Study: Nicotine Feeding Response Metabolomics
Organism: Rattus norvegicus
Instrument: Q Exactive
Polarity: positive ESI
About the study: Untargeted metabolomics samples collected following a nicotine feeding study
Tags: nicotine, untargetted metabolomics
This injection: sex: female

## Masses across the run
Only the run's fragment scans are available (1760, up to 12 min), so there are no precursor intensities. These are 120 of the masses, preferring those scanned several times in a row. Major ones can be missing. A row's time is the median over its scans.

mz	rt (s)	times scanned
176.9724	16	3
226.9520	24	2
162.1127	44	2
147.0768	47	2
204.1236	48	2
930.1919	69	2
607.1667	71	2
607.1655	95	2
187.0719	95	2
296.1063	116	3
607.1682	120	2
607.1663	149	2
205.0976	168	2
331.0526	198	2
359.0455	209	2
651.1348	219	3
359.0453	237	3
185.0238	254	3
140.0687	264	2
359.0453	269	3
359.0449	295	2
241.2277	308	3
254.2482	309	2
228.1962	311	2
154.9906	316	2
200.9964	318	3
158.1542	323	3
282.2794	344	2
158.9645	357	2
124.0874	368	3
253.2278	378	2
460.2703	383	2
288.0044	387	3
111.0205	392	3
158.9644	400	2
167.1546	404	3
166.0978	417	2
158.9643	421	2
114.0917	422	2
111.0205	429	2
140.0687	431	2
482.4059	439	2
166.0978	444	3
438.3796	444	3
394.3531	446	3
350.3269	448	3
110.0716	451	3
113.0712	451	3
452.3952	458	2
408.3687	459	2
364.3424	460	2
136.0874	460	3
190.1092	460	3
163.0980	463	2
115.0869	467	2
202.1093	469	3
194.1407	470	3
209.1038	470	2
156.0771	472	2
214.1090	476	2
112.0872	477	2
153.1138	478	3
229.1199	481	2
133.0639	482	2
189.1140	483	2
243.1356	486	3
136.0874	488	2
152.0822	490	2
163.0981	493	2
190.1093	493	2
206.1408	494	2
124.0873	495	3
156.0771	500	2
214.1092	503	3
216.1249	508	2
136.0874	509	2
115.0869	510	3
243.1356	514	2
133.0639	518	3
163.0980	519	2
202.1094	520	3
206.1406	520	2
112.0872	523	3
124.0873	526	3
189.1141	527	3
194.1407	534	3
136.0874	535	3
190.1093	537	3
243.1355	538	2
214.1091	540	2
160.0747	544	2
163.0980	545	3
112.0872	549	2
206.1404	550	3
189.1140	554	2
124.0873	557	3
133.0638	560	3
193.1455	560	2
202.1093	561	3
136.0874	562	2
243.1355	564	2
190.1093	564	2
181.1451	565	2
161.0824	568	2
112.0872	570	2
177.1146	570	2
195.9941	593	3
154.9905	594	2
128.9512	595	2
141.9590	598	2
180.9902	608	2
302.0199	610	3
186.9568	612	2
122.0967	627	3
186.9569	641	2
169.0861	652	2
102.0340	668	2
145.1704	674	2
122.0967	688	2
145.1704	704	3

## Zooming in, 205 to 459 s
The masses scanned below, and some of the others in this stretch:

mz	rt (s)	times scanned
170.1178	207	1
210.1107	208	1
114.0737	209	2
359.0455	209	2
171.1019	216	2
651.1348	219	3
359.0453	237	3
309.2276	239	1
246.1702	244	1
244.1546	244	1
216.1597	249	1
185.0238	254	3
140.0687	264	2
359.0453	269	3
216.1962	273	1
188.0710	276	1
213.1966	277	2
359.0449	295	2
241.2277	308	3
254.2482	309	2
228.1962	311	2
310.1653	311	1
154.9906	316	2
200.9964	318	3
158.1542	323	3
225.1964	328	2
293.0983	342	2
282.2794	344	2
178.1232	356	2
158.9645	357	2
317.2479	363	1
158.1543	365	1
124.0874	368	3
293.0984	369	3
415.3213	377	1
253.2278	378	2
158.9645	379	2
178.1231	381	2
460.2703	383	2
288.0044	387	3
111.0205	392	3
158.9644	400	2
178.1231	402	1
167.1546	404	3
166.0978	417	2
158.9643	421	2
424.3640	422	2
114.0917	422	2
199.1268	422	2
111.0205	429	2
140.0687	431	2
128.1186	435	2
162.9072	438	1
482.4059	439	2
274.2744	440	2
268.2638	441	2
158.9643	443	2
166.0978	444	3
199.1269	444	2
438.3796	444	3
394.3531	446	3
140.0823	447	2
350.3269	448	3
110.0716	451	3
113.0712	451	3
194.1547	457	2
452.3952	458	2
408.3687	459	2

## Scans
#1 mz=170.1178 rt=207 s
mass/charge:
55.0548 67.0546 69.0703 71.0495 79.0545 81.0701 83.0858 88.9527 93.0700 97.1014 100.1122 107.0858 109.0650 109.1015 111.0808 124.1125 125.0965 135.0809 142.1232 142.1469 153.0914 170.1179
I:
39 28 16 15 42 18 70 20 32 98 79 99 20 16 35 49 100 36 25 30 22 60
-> Composition C9H16NO2+; not identified further. Estimated probability 1.00.

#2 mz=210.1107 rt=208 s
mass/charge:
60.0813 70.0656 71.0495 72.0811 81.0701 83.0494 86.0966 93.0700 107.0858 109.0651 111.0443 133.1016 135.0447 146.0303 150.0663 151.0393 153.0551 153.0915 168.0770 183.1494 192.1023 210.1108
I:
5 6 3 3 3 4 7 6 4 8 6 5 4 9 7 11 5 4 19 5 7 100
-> Composition C9H17NNaO3+; not identified further. Another ion of the same compound would help confirm this. Estimated probability 0.95.

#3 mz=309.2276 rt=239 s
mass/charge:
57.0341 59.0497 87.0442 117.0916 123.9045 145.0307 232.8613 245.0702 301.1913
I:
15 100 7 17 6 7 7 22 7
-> Fragment formulas: 117.0916 C6H13O2+, 59.0497 C3H7O+. Likely formula C15H32O6 ([M+H]+, ion C15H33O6+). Estimated probability 0.96. Class: Organooxygen compounds.
Structure candidates for C15H32O6 [M+H]+, most likely first:
- PPG (5), CC(O)COC(C)COC(C)COC(C)COC(C)CO: 0.28
- CC(O)COCC(C)OC(C)COCC(C)OC(C)CO: 0.08
- CC(O)COC(C)COCC(C)OCC(C)OCC(C)O: 0.04
- OCCCOCCCOCCCOCCCOCCCO: 0.03
- not listed: 0.57

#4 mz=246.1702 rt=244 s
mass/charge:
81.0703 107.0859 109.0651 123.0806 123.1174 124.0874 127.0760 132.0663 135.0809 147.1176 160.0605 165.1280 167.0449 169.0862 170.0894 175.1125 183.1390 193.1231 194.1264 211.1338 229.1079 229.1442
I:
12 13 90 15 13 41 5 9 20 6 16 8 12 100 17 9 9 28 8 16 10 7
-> Peaks explained: 193.1231 C12H17O2+, 169.0862 C9H13O3+, 135.0809 C9H11O+, 109.0651 C7H9O+. Likely formula C12H20O4 ([M+NH4]+, ion C12H24NO4+). Estimated probability 0.95.

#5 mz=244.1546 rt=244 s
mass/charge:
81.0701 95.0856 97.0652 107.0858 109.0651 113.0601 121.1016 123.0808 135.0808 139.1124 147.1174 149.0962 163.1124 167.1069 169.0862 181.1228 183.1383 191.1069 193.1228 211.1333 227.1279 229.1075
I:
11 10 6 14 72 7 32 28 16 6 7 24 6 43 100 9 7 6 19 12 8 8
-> Fragments: 169.0862 C9H13O3+, 109.0651 C7H9O+. Composition C12H22NO4+; not identified further. Estimated probability 1.00.

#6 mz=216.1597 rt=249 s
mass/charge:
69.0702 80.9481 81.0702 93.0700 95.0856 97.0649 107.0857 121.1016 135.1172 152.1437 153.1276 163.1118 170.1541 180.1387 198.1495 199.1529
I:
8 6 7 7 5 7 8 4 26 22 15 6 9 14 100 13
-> Fragment formulas: 198.1495 C11H20NO2+, 152.1437 C10H18N+, 135.1172 C10H15+. Level 3: related to the [M+H]+ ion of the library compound, CCCC(C)CC(CN)CC(=O)O, with +CO (+27.9949 Da). Ion C11H22NO3+, neutral C11H21NO3. The formula is firmer than the structure.

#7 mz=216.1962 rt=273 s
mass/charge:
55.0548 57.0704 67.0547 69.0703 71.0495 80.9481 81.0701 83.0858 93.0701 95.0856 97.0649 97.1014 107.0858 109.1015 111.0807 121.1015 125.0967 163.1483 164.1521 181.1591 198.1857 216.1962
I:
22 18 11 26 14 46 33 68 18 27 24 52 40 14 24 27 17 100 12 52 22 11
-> Peaks explained: 181.1591 C12H21O+, 163.1483 C12H19+, 107.0858 C8H11+, 97.1014 C7H13+, 83.0858 C6H11+, 81.0701 C6H9+. Composition C12H26NO2+; not identified further. Estimated probability 1.00.

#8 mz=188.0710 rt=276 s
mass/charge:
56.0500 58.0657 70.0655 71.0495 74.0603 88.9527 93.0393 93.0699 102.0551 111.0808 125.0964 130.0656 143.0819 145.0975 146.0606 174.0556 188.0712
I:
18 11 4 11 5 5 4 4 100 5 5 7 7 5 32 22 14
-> Assigned ions: 174.0556 C10H8NO2+, 146.0606 C9H8NO+, 130.0656 C9H8N+, 56.0500 C3H6N+. The ion is best explained as C11H10NO2+.

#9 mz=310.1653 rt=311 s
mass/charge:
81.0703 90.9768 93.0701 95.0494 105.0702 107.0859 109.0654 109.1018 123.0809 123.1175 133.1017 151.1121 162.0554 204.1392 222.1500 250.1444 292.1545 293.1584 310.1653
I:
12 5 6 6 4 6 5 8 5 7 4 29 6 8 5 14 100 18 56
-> Assigned ions: 292.1545 C16H22NO4+, 151.1121 C10H15O+. Composition C16H24NO5+; not identified further. Estimated probability 0.99.

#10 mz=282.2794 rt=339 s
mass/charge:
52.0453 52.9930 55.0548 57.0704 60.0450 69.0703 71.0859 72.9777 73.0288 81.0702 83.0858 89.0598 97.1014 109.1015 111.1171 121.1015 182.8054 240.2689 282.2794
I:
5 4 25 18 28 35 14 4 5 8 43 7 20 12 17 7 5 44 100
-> Fragment formulas: 240.2689 C16H34N+, 83.0858 C6H11+, 69.0703 C5H9+, 60.0450 C2H6NO+. Composition C18H36NO+; not identified further. Estimated probability 1.00.

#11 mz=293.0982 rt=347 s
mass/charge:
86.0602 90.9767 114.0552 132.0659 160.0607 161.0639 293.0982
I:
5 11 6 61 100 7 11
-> Fragments: 160.0607 C6H10NO4+, 132.0659 C5H10NO3+, 114.0552 C5H8NO2+, 86.0602 C4H8NO+. C10H16N2O8, seen as [M+H]+. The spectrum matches EDTA, C(CN(CC(=O)O)CC(=O)O)N(CC(=O)O)CC(=O)O (MSI level 2). Stereochemistry is not determined. (Carboxylic acids and derivatives)

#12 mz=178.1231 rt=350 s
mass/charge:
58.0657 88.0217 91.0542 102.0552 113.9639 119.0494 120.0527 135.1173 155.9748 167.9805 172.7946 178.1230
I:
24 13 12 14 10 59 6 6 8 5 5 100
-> Assigned ions: 119.0494 C8H7O+, 91.0542 C7H7+, 58.0657 C3H8N+. Composition C11H16NO+; not identified further. Estimated probability 1.00.
Structure candidates for C11H16NO [M]+, most likely first:
- trimethyl(phenacyl)azanium, C[N+](C)(C)CC(=O)c1ccccc1: 0.26
- (2-formylphenyl)methyl-trimethylazanium, C[N+](C)(C)Cc1ccccc1C=O: 0.20
- (3-formylphenyl)methyl-trimethylazanium, C[N+](C)(C)Cc1cccc(C=O)c1: 0.13
- [(E)-2-(4-hydroxyphenyl)ethenyl]-trimethylazanium, C[N+](C)(C)C=Cc1ccc(O)cc1: 0.12
- (4-formylphenyl)methyl-trimethylazanium, C[N+](C)(C)Cc1ccc(C=O)cc1: 0.05
- not listed: 0.24

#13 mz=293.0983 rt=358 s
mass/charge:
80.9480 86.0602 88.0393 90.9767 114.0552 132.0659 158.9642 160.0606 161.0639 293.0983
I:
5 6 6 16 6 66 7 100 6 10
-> Peaks explained: 160.0606 C6H10NO4+, 132.0659 C5H10NO3+, 114.0552 C5H8NO2+. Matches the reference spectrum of EDTA. Formula C10H16N2O8, ion [M+H]+, structure O=C(O)CN(CCN(CC(=O)O)CC(=O)O)CC(=O)O. Class: Carboxylic acids and derivatives.

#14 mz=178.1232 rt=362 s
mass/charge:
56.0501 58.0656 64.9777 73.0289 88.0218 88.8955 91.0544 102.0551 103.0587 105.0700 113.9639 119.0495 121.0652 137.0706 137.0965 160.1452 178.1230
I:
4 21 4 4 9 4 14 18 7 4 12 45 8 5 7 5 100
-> Assigned ions: 119.0495 C8H7O+, 91.0544 C7H7+, 58.0656 C3H8N+. Composition C11H16NO+; not identified further. Estimated probability 1.00.
Structure candidates for C11H16NO [M]+, most likely first:
- trimethyl(phenacyl)azanium, C[N+](C)(C)CC(=O)c1ccccc1: 0.26
- (2-formylphenyl)methyl-trimethylazanium, C[N+](C)(C)Cc1ccccc1C=O: 0.20
- (3-formylphenyl)methyl-trimethylazanium, C[N+](C)(C)Cc1cccc(C=O)c1: 0.13
- [(E)-2-(4-hydroxyphenyl)ethenyl]-trimethylazanium, C[N+](C)(C)C=Cc1ccc(O)cc1: 0.12
- (4-formylphenyl)methyl-trimethylazanium, C[N+](C)(C)Cc1ccc(C=O)cc1: 0.05
- not listed: 0.24

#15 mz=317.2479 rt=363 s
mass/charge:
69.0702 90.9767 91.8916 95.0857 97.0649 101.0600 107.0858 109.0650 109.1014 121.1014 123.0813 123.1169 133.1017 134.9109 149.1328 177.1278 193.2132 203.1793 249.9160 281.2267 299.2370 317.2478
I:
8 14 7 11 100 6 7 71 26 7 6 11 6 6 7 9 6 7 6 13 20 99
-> Assigned product ions: 299.2370 C21H31O+, 281.2267 C21H29+, 123.1169 C9H15+, 109.1014 C8H13+, 109.0650 C7H9O+, 97.0649 C6H9O+. Likely formula C21H32O2 ([M+H]+, ion C21H33O2+). Estimated probability 0.98. Class: Steroids and steroid derivatives.

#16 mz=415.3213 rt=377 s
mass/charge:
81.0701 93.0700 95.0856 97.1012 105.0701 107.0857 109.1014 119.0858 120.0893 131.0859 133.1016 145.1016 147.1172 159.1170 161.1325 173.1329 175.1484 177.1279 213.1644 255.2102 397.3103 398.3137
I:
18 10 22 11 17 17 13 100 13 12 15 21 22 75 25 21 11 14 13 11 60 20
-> Fragment formulas: 397.3103 C27H41O2+, 159.1170 C12H15+, 119.0858 C9H11+. Composition C27H43O3+; not identified further. Estimated probability 1.00. Class: Steroids and steroid derivatives.

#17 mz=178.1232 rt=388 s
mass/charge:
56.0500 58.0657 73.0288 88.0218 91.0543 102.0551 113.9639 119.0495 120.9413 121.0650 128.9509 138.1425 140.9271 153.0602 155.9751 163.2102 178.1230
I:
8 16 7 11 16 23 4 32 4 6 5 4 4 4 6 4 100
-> Peaks explained: 119.0495 C8H7O+, 91.0543 C7H7+. Composition C11H16NO+; not identified further. Estimated probability 1.00.
Structure candidates for C11H16NO [M]+, most likely first:
- (2-formylphenyl)methyl-trimethylazanium, C[N+](C)(C)Cc1ccccc1C=O: 0.22
- trimethyl(phenacyl)azanium, C[N+](C)(C)CC(=O)c1ccccc1: 0.17
- trimethyl-(4-methylbenzoyl)azanium, Cc1ccc(C(=O)[N+](C)(C)C)cc1: 0.06
- [(E)-2-(4-hydroxyphenyl)ethenyl]-trimethylazanium, C[N+](C)(C)C=Cc1ccc(O)cc1: 0.05
- (3-formylphenyl)methyl-trimethylazanium, C[N+](C)(C)Cc1cccc(C=O)c1: 0.05
- not listed: 0.45

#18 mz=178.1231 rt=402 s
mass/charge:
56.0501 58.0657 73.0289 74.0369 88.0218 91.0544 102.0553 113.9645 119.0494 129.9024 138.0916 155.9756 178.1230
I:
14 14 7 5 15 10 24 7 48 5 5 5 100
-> Assigned ions: 119.0494 C8H7O+, 58.0657 C3H8N+, 56.0501 C3H6N+. Composition C11H16NO+; not identified further. Estimated probability 1.00.
Structure candidates for C11H16NO [M]+, most likely first:
- trimethyl(phenacyl)azanium, C[N+](C)(C)CC(=O)c1ccccc1: 0.26
- (2-formylphenyl)methyl-trimethylazanium, C[N+](C)(C)Cc1ccccc1C=O: 0.20
- (3-formylphenyl)methyl-trimethylazanium, C[N+](C)(C)Cc1cccc(C=O)c1: 0.13
- [(E)-2-(4-hydroxyphenyl)ethenyl]-trimethylazanium, C[N+](C)(C)C=Cc1ccc(O)cc1: 0.12
- (4-formylphenyl)methyl-trimethylazanium, C[N+](C)(C)Cc1ccc(C=O)cc1: 0.05
- not listed: 0.24

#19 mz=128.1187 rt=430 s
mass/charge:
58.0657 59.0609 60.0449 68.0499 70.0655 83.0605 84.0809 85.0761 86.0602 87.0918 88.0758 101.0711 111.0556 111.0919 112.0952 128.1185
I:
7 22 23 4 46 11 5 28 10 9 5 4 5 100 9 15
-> Composition C6H14N3+; not identified further. Estimated probability 1.00.
Structure candidates for C6H13N3 [M+H]+, most likely first:
- 2-(2-methyl-4,5-dihydroimidazol-1-yl)ethanamine, CC1=NCCN1CCN: 0.10
- not listed: 0.90

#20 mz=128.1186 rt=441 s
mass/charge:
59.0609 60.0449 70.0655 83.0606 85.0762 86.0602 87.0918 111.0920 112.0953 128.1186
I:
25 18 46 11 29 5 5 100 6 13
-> Fragments: 111.0920 C6H11N2+, 85.0762 C4H9N2+, 70.0655 C4H8N+. Composition C6H14N3+; not identified further. Estimated probability 1.00.
Structure candidates for C6H13N3 [M+H]+, most likely first:
- 2-(2-methyl-4,5-dihydroimidazol-1-yl)ethanamine, CC1=NCCN1CCN: 0.10
- not listed: 0.90

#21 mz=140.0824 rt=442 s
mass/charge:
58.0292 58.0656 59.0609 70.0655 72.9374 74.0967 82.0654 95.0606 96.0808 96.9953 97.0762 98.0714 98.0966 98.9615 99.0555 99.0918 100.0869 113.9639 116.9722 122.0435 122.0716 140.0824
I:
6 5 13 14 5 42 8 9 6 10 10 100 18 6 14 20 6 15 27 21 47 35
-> Fragments: 122.0716 C6H8N3+, 99.0555 C4H7N2O+, 98.0714 C4H8N3+, 70.0655 C4H8N+. Likely formula C6H9N3O ([M+H]+, ion C6H10N3O+). Estimated probability 0.91.

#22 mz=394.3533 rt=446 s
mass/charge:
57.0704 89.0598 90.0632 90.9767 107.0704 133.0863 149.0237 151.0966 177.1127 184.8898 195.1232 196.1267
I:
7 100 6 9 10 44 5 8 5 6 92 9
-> Peaks explained: 195.1232 C8H19O5+, 107.0704 C4H11O3+. Likely formula C21H44O5 ([M+NH4]+, ion C21H48NO5+). Estimated probability 0.97. Class: Organooxygen compounds.
Structure candidates for C21H44O5 [M+NH4]+, most likely first:
- 2-[2-[2-(2-tridecoxyethoxy)ethoxy]ethoxy]ethanol, CCCCCCCCCCCCCOCCOCCOCCOCCO: 0.13
- 2-[2-[2-(2-tridecan-7-yloxyethoxy)ethoxy]ethoxy]ethanol, CCCCCCC(CCCCCC)OCCOCCOCCOCCO: 0.06
- CCCCCCCCCCCC(C)OCCOCCOCCOCCO (in silico): 0.04
- not listed: 0.77

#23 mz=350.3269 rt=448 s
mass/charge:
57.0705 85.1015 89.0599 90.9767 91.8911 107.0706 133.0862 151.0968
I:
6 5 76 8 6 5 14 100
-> Fragment formulas: 151.0968 C6H15O4+, 107.0706 C4H11O3+, 85.1015 C6H13+, 57.0705 C4H9+. Likely formula C19H40O4 ([M+NH4]+, ion C19H44NO4+). Estimated probability 0.94. Class: Organooxygen compounds.
Structure candidates for C19H40O4 [M+NH4]+, most likely first:
- 2-[2-(2-tridecoxyethoxy)ethoxy]ethanol, CCCCCCCCCCCCCOCCOCCOCCO: 0.50
- 2-[2-(2-tridecan-2-yloxyethoxy)ethoxy]ethanol, CCCCCCCCCCCC(C)OCCOCCOCCO: 0.09
- not listed: 0.41

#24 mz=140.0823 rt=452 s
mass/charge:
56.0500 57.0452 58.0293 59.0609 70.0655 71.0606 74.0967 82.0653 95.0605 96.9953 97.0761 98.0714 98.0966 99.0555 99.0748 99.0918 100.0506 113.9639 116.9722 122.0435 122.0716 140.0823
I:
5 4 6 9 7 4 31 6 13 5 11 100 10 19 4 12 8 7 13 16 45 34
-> Fragments: 122.0716 C6H8N3+, 99.0555 C4H7N2O+, 98.0714 C4H8N3+, 95.0605 C5H7N2+. Likely formula C6H9N3O ([M+H]+, ion C6H10N3O+). Estimated probability 0.94. Class: Organonitrogen compounds.

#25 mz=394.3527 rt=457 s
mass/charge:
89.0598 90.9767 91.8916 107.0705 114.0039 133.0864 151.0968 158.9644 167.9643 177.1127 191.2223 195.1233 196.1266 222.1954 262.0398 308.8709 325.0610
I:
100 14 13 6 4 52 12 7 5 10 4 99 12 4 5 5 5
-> Assigned ions: 195.1233 C8H19O5+, 151.0968 C6H15O4+. Likely formula C21H44O5 ([M+NH4]+, ion C21H48NO5+). Estimated probability 0.96. Class: Organooxygen compounds.
Structure candidates for C21H44O5 [M+NH4]+, most likely first:
- 2-[2-[2-(2-tridecoxyethoxy)ethoxy]ethoxy]ethanol, CCCCCCCCCCCCCOCCOCCOCCOCCO: 0.13
- 2-[2-[2-(2-tridecan-7-yloxyethoxy)ethoxy]ethoxy]ethanol, CCCCCCC(CCCCCC)OCCOCCOCCOCCO: 0.06
- CCCCCCCCCCCC(C)OCCOCCOCCOCCO (in silico): 0.04
- not listed: 0.77

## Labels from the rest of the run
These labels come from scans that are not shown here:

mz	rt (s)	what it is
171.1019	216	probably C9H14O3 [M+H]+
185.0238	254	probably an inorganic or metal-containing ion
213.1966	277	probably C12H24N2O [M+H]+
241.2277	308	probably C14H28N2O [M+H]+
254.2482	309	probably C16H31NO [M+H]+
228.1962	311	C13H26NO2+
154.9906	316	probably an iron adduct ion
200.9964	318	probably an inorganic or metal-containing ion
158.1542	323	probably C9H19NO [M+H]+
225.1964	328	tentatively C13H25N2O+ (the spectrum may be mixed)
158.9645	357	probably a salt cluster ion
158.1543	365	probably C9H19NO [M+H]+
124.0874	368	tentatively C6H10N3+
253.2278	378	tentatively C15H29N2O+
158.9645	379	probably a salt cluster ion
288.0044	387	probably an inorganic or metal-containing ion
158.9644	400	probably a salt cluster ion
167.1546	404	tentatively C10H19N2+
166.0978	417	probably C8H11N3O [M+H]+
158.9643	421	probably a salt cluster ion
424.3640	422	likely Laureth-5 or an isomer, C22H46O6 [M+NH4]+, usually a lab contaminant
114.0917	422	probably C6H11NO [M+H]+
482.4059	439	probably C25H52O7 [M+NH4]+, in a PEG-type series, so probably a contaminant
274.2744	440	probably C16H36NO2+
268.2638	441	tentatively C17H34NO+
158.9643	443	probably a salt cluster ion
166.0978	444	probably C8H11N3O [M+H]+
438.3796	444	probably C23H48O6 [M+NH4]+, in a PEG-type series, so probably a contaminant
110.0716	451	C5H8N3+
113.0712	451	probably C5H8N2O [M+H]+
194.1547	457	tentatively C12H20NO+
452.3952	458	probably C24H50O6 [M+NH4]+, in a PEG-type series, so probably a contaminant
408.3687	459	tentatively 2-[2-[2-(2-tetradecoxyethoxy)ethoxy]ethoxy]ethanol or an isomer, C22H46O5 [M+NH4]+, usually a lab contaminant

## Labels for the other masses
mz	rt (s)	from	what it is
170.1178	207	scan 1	C9H16NO2+
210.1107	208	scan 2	probably C9H17NNaO3+
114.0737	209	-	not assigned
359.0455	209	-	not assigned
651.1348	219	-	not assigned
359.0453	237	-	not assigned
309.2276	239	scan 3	probably C15H32O6 [M+H]+
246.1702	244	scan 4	probably C12H20O4 [M+NH4]+
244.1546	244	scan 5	C12H22NO4+
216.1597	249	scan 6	probably C11H21NO3 [M+H]+
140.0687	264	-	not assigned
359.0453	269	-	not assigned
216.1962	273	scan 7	C12H26NO2+
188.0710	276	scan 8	C11H10NO2+
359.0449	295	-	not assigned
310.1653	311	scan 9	C16H24NO5+
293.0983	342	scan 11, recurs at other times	putatively EDTA, C10H16N2O8 [M+H]+, usually a lab contaminant (perhaps background, or a peak's tail)
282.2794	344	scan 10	C18H36NO+
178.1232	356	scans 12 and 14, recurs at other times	C11H16NO+ (perhaps background, or a peak's tail)
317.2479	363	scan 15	probably C21H32O2 [M+H]+
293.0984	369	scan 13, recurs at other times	putatively EDTA, C10H16N2O8 [M+H]+, usually a lab contaminant (perhaps background, or a peak's tail)
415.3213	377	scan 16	C27H43O3+
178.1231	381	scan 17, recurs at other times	C11H16NO+ (perhaps background, or a peak's tail)
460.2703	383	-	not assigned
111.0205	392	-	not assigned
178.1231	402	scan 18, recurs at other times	C11H16NO+ (perhaps background, or a peak's tail)
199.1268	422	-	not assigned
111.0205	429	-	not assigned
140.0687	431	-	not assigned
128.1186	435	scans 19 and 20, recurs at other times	C6H14N3+ (perhaps background, or a peak's tail)
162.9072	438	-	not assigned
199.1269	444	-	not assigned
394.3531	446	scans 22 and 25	probably C21H44O5 [M+NH4]+, in a PEG-type series, so probably a contaminant
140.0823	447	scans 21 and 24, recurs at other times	probably C6H9N3O [M+H]+ (perhaps background, or a peak's tail)
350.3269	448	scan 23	probably C19H40O4 [M+NH4]+, in a PEG-type series, so probably a contaminant